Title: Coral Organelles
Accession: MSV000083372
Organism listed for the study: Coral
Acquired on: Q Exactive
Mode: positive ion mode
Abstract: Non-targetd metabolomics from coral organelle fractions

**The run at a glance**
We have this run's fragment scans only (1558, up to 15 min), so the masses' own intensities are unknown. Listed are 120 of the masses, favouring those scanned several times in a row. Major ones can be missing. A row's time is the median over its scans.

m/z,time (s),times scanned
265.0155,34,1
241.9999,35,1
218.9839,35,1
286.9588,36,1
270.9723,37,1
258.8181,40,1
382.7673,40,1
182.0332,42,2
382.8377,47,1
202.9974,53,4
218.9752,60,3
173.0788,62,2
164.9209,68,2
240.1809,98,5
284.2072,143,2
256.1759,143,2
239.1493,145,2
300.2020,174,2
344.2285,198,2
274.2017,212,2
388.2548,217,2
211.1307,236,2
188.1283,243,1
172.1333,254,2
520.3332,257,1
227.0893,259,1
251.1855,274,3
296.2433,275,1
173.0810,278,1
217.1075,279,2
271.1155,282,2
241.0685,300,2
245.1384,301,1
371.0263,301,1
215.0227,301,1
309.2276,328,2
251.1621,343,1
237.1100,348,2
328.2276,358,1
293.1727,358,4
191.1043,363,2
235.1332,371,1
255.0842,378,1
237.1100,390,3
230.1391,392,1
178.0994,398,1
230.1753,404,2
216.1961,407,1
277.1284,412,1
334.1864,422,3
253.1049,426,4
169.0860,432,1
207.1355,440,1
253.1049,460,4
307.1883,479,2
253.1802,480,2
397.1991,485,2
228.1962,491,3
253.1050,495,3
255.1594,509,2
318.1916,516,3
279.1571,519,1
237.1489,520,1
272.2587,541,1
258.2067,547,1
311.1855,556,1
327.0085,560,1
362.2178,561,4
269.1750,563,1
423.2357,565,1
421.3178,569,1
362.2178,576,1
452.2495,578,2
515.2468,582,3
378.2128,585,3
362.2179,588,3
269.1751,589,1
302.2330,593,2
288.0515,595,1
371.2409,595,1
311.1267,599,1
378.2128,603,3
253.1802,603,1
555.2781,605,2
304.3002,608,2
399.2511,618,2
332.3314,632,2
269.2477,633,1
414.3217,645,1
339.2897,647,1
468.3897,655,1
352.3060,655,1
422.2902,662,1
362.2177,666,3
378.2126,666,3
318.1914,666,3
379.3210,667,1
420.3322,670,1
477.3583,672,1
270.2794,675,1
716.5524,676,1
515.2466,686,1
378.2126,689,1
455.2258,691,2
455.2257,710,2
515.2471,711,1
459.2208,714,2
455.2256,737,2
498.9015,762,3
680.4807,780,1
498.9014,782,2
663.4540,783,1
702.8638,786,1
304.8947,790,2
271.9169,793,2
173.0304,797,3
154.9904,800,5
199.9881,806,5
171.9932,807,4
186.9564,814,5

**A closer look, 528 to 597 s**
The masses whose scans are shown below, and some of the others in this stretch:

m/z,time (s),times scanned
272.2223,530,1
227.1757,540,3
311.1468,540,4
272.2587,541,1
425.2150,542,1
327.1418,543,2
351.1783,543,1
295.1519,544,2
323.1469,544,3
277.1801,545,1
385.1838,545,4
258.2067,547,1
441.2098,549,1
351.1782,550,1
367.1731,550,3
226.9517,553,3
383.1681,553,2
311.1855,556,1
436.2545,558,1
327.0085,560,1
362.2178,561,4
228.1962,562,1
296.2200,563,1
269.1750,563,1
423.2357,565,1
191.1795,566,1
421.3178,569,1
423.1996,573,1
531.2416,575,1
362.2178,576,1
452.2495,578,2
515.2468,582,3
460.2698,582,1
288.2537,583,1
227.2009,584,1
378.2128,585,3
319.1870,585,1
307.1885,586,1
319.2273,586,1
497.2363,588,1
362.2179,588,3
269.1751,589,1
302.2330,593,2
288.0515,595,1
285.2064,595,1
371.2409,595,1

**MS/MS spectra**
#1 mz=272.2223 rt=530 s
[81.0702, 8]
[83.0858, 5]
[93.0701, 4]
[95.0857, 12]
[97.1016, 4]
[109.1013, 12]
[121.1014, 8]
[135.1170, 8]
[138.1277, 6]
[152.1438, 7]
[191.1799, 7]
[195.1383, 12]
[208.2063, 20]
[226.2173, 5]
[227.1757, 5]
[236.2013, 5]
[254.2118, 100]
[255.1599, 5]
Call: C15H30NO3+; most likely C15H29NO3 as [M+H]+. No structure assigned. (p = 0.97).
Candidates for C15H29NO3 [M+H]+, with the chance of each:
- 0.16 15-amino-15-oxopentadecanoic acid, NC(=O)CCCCCCCCCCCCCC(=O)O (in silico)
- 0.84 not listed
Peak assignments:
- 81.0702 = C6H9+
- 83.0858 = C6H11+
- 93.0701 = C7H9+
- 95.0857 = C7H11+
- 97.1016 = C7H13+
- 109.1013 = C8H13+
- 121.1014 = C9H13+
- 135.1170 = C10H15+
- 138.1277 = C9H16N+
- 152.1438 = C10H18N+
- 191.1799 = C14H23+
- 195.1383 = C12H19O2+
- 208.2063 = C14H26N+ (CH2O2 + H2O lost)
- 226.2173 = C14H28NO+ (CH2O2 lost)
- 236.2013 = C15H26NO+ (2 H2O lost)
- 254.2118 = C15H28NO2+ (H2O lost)

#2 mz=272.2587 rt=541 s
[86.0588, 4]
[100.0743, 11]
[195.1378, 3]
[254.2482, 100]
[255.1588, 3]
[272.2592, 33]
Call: C16H34NO2+; most likely C16H33NO2 as [M+H]+. No structure assigned. This scan alone may not settle the call. (p = 0.84).
Peak assignments:
- 254.2482 = C16H32NO+ (H2O lost)
- 272.2592 = C16H34NO2+ precursor

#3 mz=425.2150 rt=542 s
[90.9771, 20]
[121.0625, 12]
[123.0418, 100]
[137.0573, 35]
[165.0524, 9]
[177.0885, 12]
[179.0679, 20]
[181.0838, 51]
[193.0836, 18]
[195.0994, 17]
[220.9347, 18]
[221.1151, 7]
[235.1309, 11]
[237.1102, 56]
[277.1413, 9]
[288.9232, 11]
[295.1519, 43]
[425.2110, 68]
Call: Candidate ion formulas, none certain: C20H34NaO8+, score 0.24. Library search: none.

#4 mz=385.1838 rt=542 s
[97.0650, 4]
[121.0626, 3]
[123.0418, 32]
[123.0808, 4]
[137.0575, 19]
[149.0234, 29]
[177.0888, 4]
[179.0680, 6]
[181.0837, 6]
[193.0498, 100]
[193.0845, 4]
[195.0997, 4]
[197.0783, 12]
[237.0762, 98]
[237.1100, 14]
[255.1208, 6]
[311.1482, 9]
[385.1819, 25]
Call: Ion formula probably C17H30NaO8+. Another ion of the same compound would help confirm this. (p = 0.82).
Peak assignments:
- 137.0575 = C6H10NaO2+
- 149.0234 = C8H5O3+
- 177.0888 = C9H14NaO2+
- 179.0680 = C8H12NaO3+
- 181.0837 = C8H14NaO3+
- 193.0498 = C10H9O4+
- 197.0783 = C8H14NaO4+
- 237.1100 = C11H18NaO4+
- 255.1208 = C11H20NaO5+
- 385.1819 = C17H30NaO8+ precursor

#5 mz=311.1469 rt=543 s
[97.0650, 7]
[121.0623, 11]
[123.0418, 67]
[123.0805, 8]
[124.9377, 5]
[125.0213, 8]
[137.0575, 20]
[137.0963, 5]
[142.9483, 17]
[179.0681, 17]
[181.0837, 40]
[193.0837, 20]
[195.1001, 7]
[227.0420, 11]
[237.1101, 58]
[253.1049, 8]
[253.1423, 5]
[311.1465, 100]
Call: C14H24NaO6+; most likely C14H24O6 as [M+Na]+. No structure assigned. (p = 0.85).
Peak assignments:
- 97.0650 = C6H9O+
- 121.0623 = C6H10NaO+
- 125.0213 = C4H6NaO3+
- 137.0575 = C6H10NaO2+
- 137.0963 = C9H13O+
- 179.0681 = C8H12NaO3+
- 181.0837 = C8H14NaO3+
- 193.0837 = C9H14NaO3+
- 195.1001 = C9H16NaO3+
- 237.1101 = C11H18NaO4+ (C3H6O2 lost)
- 253.1049 = C11H18NaO5+ (C3H6O lost)
- 253.1423 = C12H22NaO4+ (C2H2O2 lost)
- 311.1465 = C14H24NaO6+ precursor

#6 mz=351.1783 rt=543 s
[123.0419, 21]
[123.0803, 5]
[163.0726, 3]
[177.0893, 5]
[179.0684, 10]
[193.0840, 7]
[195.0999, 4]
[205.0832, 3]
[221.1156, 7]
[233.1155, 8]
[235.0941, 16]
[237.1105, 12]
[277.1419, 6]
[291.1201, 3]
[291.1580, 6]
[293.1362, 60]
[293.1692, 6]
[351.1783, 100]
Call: C17H28NaO6+; most likely C17H28O6 as [M+Na]+. No structure assigned. (p = 0.85).
Peak assignments:
- 163.0726 = C8H12NaO2+
- 177.0893 = C9H14NaO2+
- 179.0684 = C8H12NaO3+
- 193.0840 = C9H14NaO3+
- 195.0999 = C9H16NaO3+
- 205.0832 = C10H14NaO3+
- 221.1156 = C11H18NaO3+
- 233.1155 = C12H18NaO3+
- 235.0941 = C11H16NaO4+
- 237.1105 = C11H18NaO4+
- 277.1419 = C14H22NaO4+ (C3H6O2 lost)
- 291.1201 = C14H20NaO5+ (C3H8O lost)
- 291.1580 = C15H24NaO4+ (C2H4O2 lost)
- 293.1362 = C14H22NaO5+ (C3H6O lost)
- 351.1783 = C17H28NaO6+ precursor

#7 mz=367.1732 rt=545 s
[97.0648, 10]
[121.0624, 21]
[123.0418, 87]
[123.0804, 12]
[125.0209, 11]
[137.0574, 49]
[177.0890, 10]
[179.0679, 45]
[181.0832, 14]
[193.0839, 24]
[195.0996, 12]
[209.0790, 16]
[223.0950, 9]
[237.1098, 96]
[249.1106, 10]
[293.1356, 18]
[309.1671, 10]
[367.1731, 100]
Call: C17H28NaO7+; most likely C17H28O7 as [M+Na]+. No structure assigned. (p = 0.83).
Peak assignments:
- 97.0648 = C6H9O+
- 121.0624 = C6H10NaO+
- 125.0209 = C4H6NaO3+
- 137.0574 = C6H10NaO2+
- 177.0890 = C9H14NaO2+
- 179.0679 = C8H12NaO3+
- 181.0832 = C8H14NaO3+
- 193.0839 = C9H14NaO3+
- 195.0996 = C9H16NaO3+
- 209.0790 = C9H14NaO4+
- 223.0950 = C10H16NaO4+
- 237.1098 = C11H18NaO4+
- 249.1106 = C12H18NaO4+
- 293.1356 = C14H22NaO5+ (C3H6O2 lost)
- 309.1671 = C15H26NaO5+ (C2H2O2 lost)
- 367.1731 = C17H28NaO7+ precursor

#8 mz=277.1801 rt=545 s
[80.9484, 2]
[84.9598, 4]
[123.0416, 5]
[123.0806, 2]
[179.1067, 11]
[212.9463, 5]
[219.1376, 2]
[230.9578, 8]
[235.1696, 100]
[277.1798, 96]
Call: Composition C17H25O3+; not identified further. (p = 0.99).
Peak assignments:
- 179.1067 = C11H15O2+ (C6H10O lost)
- 235.1696 = C15H23O2+ (C2H2O lost)
- 277.1798 = C17H25O3+ precursor

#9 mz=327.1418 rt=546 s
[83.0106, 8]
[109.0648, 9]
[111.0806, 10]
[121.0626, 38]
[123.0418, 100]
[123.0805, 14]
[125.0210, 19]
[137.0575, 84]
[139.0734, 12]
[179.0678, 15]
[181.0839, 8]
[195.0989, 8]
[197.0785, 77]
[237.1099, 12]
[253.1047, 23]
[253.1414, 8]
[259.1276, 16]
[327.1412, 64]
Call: C14H24NaO7+; most likely C14H24O7 as [M+Na]+. No structure assigned. (p = 0.86).
Peak assignments:
- 83.0106 = C2H4NaO2+
- 109.0648 = C7H9O+
- 111.0806 = C7H11O+
- 121.0626 = C6H10NaO+
- 125.0210 = C4H6NaO3+
- 137.0575 = C6H10NaO2+
- 139.0734 = C6H12NaO2+
- 179.0678 = C8H12NaO3+
- 181.0839 = C8H14NaO3+
- 195.0989 = C9H16NaO3+
- 197.0785 = C8H14NaO4+
- 237.1099 = C11H18NaO4+ (C3H6O3 lost)
- 253.1047 = C11H18NaO5+ (C3H6O2 lost)
- 253.1414 = C12H22NaO4+ (C2H2O3 lost)
- 327.1412 = C14H24NaO7+ precursor

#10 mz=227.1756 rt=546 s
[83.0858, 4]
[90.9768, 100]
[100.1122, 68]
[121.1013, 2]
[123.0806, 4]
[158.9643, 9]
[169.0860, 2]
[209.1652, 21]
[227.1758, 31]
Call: Composition C12H23N2O2+; not identified further. This scan alone may not settle the call.

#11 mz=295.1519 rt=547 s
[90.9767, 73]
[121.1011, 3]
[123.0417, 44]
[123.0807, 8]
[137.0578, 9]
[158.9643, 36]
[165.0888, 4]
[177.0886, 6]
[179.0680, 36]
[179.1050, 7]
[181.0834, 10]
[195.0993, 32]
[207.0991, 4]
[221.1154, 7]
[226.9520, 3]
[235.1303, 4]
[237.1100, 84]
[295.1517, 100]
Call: Ion formula probably C14H24NaO5+. (p = 0.58).
Peak assignments:
- 137.0578 = C6H10NaO2+
- 165.0888 = C8H14NaO2+
- 177.0886 = C9H14NaO2+
- 179.0680 = C8H12NaO3+
- 179.1050 = C9H16NaO2+
- 181.0834 = C8H14NaO3+
- 195.0993 = C9H16NaO3+
- 207.0991 = C10H16NaO3+ (C4H8O2 lost)
- 221.1154 = C11H18NaO3+ (C3H6O2 lost)
- 235.1303 = C12H20NaO3+ (C2H4O2 lost)
- 237.1100 = C11H18NaO4+ (C3H6O lost)
- 295.1517 = C14H24NaO5+ precursor

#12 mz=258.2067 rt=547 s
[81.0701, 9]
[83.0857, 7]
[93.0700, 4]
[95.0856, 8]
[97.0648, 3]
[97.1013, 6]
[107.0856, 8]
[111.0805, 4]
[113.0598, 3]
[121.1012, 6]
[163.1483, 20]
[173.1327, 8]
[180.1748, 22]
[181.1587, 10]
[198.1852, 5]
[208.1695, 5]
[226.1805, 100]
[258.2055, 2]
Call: Composition C14H28NO3+; not identified further. (p = 1.00). Likely class: Fatty Acyls.
Peak assignments:
- 81.0701 = C6H9+
- 83.0857 = C6H11+
- 95.0856 = C7H11+
- 97.1013 = C7H13+
- 107.0856 = C8H11+
- 121.1012 = C9H13+
- 163.1483 = C12H19+
- 173.1327 = C13H17+
- 180.1748 = C12H22N+ (C2H6O3 lost)
- 181.1587 = C12H21O+ (C2H7NO2 lost)
- 198.1852 = C12H24NO+ (C2H4O2 lost)
- 208.1695 = C13H22NO+
- 226.1805 = C13H24NO2+ (CH4O lost)
- 258.2055 = C14H28NO3+ precursor

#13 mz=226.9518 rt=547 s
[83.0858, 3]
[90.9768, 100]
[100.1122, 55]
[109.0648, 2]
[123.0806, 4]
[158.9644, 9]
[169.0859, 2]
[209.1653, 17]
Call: Reads as salt cluster ion. This scan alone may not settle the call. (p = 0.95)

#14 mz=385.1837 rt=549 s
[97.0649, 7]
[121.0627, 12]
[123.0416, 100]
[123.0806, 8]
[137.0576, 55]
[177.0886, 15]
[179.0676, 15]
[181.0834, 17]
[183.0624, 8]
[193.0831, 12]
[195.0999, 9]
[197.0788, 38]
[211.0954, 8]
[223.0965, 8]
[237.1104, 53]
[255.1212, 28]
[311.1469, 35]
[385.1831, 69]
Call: Ion formula probably C17H30NaO8+. (p = 0.62).
Peak assignments:
- 97.0649 = C6H9O+
- 121.0627 = C6H10NaO+
- 137.0576 = C6H10NaO2+
- 177.0886 = C9H14NaO2+
- 179.0676 = C8H12NaO3+
- 181.0834 = C8H14NaO3+
- 183.0624 = C7H12NaO4+
- 193.0831 = C9H14NaO3+
- 195.0999 = C9H16NaO3+
- 197.0788 = C8H14NaO4+
- 237.1104 = C11H18NaO4+
- 255.1212 = C11H20NaO5+
- 311.1469 = C14H24NaO6+ (C3H6O2 lost)
- 385.1831 = C17H30NaO8+ precursor

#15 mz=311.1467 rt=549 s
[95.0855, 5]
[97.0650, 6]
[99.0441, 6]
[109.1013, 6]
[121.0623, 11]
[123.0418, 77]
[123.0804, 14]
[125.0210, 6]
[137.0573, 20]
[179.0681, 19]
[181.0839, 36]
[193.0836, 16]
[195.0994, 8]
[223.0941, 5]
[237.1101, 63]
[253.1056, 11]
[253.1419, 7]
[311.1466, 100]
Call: C14H24NaO6+; most likely C14H24O6 as [M+Na]+. No structure assigned. (p = 0.86).
Peak assignments:
- 95.0855 = C7H11+
- 97.0650 = C6H9O+
- 99.0441 = C5H7O2+
- 109.1013 = C8H13+
- 121.0623 = C6H10NaO+
- 125.0210 = C4H6NaO3+
- 137.0573 = C6H10NaO2+
- 179.0681 = C8H12NaO3+
- 181.0839 = C8H14NaO3+
- 193.0836 = C9H14NaO3+
- 195.0994 = C9H16NaO3+
- 223.0941 = C10H16NaO4+ (C4H8O2 lost)
- 237.1101 = C11H18NaO4+ (C3H6O2 lost)
- 253.1056 = C11H18NaO5+ (C3H6O lost)
- 253.1419 = C12H22NaO4+ (C2H2O2 lost)
- 311.1466 = C14H24NaO6+ precursor

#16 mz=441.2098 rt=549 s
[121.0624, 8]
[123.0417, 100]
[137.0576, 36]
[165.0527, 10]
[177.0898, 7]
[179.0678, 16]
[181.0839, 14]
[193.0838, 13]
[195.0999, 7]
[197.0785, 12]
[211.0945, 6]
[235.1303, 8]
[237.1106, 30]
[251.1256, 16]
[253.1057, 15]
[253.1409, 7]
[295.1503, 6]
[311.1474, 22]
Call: C20H34NaO9+; most likely C20H34O9 as [M+Na]+. No structure assigned. (p = 0.87).
Peak assignments:
- 121.0624 = C6H10NaO+
- 137.0576 = C6H10NaO2+
- 165.0527 = C7H10NaO3+
- 179.0678 = C8H12NaO3+
- 181.0839 = C8H14NaO3+
- 193.0838 = C9H14NaO3+
- 195.0999 = C9H16NaO3+
- 197.0785 = C8H14NaO4+
- 211.0945 = C9H16NaO4+
- 235.1303 = C12H20NaO3+
- 237.1106 = C11H18NaO4+
- 251.1256 = C12H20NaO4+
- 253.1057 = C11H18NaO5+
- 253.1409 = C12H22NaO4+
- 311.1474 = C14H24NaO6+

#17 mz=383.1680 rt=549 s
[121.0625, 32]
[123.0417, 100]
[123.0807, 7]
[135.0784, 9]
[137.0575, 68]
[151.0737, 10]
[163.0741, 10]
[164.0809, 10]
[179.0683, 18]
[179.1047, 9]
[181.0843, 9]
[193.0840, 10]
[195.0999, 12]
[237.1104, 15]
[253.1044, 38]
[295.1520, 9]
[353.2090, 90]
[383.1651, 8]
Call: C17H28NaO8+; most likely C17H28O8 as [M+Na]+. No structure assigned. (p = 0.80).
Peak assignments:
- 121.0625 = C6H10NaO+
- 135.0784 = C7H12NaO+
- 137.0575 = C6H10NaO2+
- 151.0737 = C7H12NaO2+
- 163.0741 = C8H12NaO2+
- 179.0683 = C8H12NaO3+
- 179.1047 = C9H16NaO2+
- 181.0843 = C8H14NaO3+
- 193.0840 = C9H14NaO3+
- 195.0999 = C9H16NaO3+
- 237.1104 = C11H18NaO4+
- 253.1044 = C11H18NaO5+
- 295.1520 = C14H24NaO5+ (C3H4O3 lost)
- 383.1651 = C17H28NaO8+ precursor

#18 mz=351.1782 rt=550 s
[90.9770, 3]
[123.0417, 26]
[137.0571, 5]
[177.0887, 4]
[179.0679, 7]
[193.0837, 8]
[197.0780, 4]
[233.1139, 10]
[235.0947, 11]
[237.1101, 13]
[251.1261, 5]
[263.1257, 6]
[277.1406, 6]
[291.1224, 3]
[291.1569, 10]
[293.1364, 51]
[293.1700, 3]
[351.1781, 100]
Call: C17H28NaO6+; most likely C17H28O6 as [M+Na]+. No structure assigned. (p = 0.85).
Peak assignments:
- 137.0571 = C6H10NaO2+
- 177.0887 = C9H14NaO2+
- 179.0679 = C8H12NaO3+
- 193.0837 = C9H14NaO3+
- 197.0780 = C8H14NaO4+
- 235.0947 = C11H16NaO4+
- 237.1101 = C11H18NaO4+
- 251.1261 = C12H20NaO4+
- 263.1257 = C13H20NaO4+ (C4H8O2 lost)
- 277.1406 = C14H22NaO4+ (C3H6O2 lost)
- 291.1569 = C15H24NaO4+ (C2H4O2 lost)
- 293.1364 = C14H22NaO5+ (C3H6O lost)
- 351.1781 = C17H28NaO6+ precursor

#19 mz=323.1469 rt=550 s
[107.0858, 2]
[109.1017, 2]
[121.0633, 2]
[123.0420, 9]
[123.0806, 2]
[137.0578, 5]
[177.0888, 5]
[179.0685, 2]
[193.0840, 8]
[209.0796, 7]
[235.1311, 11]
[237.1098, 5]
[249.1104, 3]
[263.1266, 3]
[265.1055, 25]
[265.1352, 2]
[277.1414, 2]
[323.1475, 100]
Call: C15H24NaO6+; most likely C15H24O6 as [M+Na]+. No structure assigned. (p = 0.87).
Peak assignments:
- 107.0858 = C8H11+
- 109.1017 = C8H13+
- 121.0633 = C6H10NaO+
- 137.0578 = C6H10NaO2+
- 177.0888 = C9H14NaO2+
- 179.0685 = C8H12NaO3+
- 193.0840 = C9H14NaO3+
- 209.0796 = C9H14NaO4+
- 235.1311 = C12H20NaO3+ (C3H4O3 lost)
- 237.1098 = C11H18NaO4+ (C4H6O2 lost)
- 249.1104 = C12H18NaO4+ (C3H6O2 lost)
- 263.1266 = C13H20NaO4+ (C2H4O2 lost)
- 265.1055 = C12H18NaO5+ (C3H6O lost)
- 277.1414 = C14H22NaO4+ (CH2O2 lost)
- 323.1475 = C15H24NaO6+ precursor

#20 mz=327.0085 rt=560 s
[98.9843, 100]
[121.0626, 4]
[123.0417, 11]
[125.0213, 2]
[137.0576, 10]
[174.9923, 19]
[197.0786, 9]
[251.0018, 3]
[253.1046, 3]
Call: Ion formula probably C9H19Cl3O4P+. The call may need more than this one scan. (p = 0.78)

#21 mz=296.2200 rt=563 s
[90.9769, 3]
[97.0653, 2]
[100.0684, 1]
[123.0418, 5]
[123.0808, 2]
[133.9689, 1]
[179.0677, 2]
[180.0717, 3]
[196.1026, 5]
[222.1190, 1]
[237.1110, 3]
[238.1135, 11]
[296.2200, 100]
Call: Formula: undetermined. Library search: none.

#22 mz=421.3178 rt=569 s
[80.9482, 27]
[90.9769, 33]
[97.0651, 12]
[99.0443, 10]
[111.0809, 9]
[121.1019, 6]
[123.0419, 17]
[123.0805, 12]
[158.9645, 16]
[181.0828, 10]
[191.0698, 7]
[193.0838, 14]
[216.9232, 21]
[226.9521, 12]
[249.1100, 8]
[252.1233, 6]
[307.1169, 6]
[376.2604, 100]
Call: Neutral losses: C2H7N to 376.2604. Small ions: 111.0809 C7H11O+, 99.0443 C5H7O2+, 97.0651 C6H9O+. Formula: undetermined. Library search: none.

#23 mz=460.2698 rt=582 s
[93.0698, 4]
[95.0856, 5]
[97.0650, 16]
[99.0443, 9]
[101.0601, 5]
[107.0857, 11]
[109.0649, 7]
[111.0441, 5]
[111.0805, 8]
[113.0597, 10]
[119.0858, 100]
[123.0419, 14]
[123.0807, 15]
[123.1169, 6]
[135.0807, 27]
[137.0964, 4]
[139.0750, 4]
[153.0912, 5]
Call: Candidate ion formulas, none certain: C26H38NO6+, score 0.81. If C26H38NO6+: assigned ions: 153.0912 C9H13O2+, 139.0750 C8H11O2+, 137.0964 C9H13O+, 135.0807 C9H11O+, 123.1169 C9H15+, 119.0858 C9H11+, 113.0597 C6H9O2+, 111.0805 C7H11O+, 111.0441 C6H7O2+, 109.0649 C7H9O+, 107.0857 C8H11+, 101.0601 C5H9O2+, 99.0443 C5H7O2+, 97.0650 C6H9O+, 95.0856 C7H11+, 93.0698 C7H9+. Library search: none.

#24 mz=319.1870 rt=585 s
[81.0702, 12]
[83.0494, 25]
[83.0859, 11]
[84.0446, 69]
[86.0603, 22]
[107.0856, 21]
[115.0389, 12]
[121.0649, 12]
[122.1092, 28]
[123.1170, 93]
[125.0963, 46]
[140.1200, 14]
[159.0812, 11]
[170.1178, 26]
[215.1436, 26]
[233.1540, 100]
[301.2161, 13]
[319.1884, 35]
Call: Small ions: 170.1178 C9H16NO2+, 125.0963 C8H13O+, 123.1170 C9H15+, 121.0649 C8H9O+, 115.0389 C5H7O3+, 107.0856 C8H11+, 86.0603 C4H8NO+, 84.0446 C4H6NO+, 83.0859 C6H11+, 83.0494 C5H7O+, 81.0702 C6H9+. Possible markers: 84.0446 (glutamate or glutamine fragment). Formula: undetermined. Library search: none.

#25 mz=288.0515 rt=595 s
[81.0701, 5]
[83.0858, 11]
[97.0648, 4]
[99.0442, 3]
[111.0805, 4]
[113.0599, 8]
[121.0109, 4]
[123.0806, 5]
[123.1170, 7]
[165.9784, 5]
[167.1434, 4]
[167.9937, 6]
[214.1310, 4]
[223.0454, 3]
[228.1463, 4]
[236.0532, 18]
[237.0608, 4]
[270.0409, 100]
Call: Tentatively 2-(1,3-benzothiazol-2-ylsulfanyl)-1-phenylethanol, OC(CSc1nc2ccccc2s1)c1ccccc1 (C15H13NOS2, [M+H]+). (p = 0.59). Likely class: Benzothiazoles.
Candidates for C15H13NOS2 [M+H]+, with the chance of each:
- 0.59 2-(1,3-benzothiazol-2-ylsulfanyl)-1-phenylethanol, OC(CSc1nc2ccccc2s1)c1ccccc1
- 0.41 not listed
Peak assignments:
- 81.0701 = C6H9+
- 97.0648 = C6H9O+
- 165.9784 = C7H4NS2+
- 167.9937 = C7H6NS2+
- 236.0532 = C15H10NS+
- 270.0409 = C15H12NS2+ (H2O lost)

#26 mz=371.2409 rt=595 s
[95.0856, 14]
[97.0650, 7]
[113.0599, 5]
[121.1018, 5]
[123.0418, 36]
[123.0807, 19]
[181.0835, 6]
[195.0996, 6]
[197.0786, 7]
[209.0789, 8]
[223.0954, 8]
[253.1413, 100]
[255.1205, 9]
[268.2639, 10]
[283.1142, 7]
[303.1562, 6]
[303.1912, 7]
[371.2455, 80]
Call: Small ions: 121.1018 C9H13+, 113.0599 C6H9O2+, 97.0650 C6H9O+, 95.0856 C7H11+. Candidate ion formulas, none certain: C18H36NaO6+, score 0.08. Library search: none.

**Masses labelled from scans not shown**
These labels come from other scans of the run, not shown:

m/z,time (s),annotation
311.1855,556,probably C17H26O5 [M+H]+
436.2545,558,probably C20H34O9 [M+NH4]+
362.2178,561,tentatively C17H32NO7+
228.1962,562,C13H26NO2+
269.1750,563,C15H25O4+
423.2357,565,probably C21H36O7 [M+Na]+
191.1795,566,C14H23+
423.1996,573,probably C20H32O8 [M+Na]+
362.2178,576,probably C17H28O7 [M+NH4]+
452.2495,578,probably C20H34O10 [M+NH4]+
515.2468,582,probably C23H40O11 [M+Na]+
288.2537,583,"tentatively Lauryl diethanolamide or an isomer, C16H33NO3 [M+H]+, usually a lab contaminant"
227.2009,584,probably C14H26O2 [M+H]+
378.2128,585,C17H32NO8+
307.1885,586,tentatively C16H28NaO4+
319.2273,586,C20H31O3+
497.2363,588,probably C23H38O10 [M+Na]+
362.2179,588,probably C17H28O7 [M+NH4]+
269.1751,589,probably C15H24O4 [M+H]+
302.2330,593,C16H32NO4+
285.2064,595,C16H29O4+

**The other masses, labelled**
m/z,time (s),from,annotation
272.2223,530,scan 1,probably C15H29NO3 [M+H]+
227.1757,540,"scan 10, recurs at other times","probably C12H23N2O2+ (perhaps background, or a peak's tail)"
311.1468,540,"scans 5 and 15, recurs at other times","probably C14H24O6 [M+Na]+ (perhaps background, or a peak's tail)"
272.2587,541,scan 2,probably C16H33NO2 [M+H]+
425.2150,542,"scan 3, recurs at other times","unknown (perhaps background, or a peak's tail)"
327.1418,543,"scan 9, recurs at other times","probably C14H24O7 [M+Na]+ (perhaps background, or a peak's tail)"
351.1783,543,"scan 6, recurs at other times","probably C17H28O6 [M+Na]+ (perhaps background, or a peak's tail)"
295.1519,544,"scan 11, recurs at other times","tentatively C14H24NaO5+ (perhaps background, or a peak's tail)"
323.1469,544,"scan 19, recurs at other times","probably C15H24O6 [M+Na]+ (perhaps background, or a peak's tail)"
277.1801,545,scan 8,C17H25O3+
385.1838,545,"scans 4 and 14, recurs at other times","tentatively C17H30NaO8+ (perhaps background, or a peak's tail)"
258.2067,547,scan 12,C14H28NO3+
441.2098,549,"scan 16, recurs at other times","probably C20H34O9 [M+Na]+ (perhaps background, or a peak's tail)"
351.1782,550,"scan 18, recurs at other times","probably C17H28O6 [M+Na]+ (perhaps background, or a peak's tail)"
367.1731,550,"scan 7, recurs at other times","probably C17H28O7 [M+Na]+ (perhaps background, or a peak's tail)"
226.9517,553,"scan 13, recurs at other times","probably a salt cluster ion (perhaps background, or a peak's tail)"
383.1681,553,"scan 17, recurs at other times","probably C17H28O8 [M+Na]+ (perhaps background, or a peak's tail)"
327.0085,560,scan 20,tentatively C9H19Cl3O4P+
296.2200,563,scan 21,unknown
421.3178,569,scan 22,unknown
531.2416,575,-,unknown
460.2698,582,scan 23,unknown
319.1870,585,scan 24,unknown
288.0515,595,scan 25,"tentatively 2-(1,3-benzothiazol-2-ylsulfanyl)-1-phenylethanol, C15H13NOS2 [M+H]+"
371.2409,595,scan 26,unknown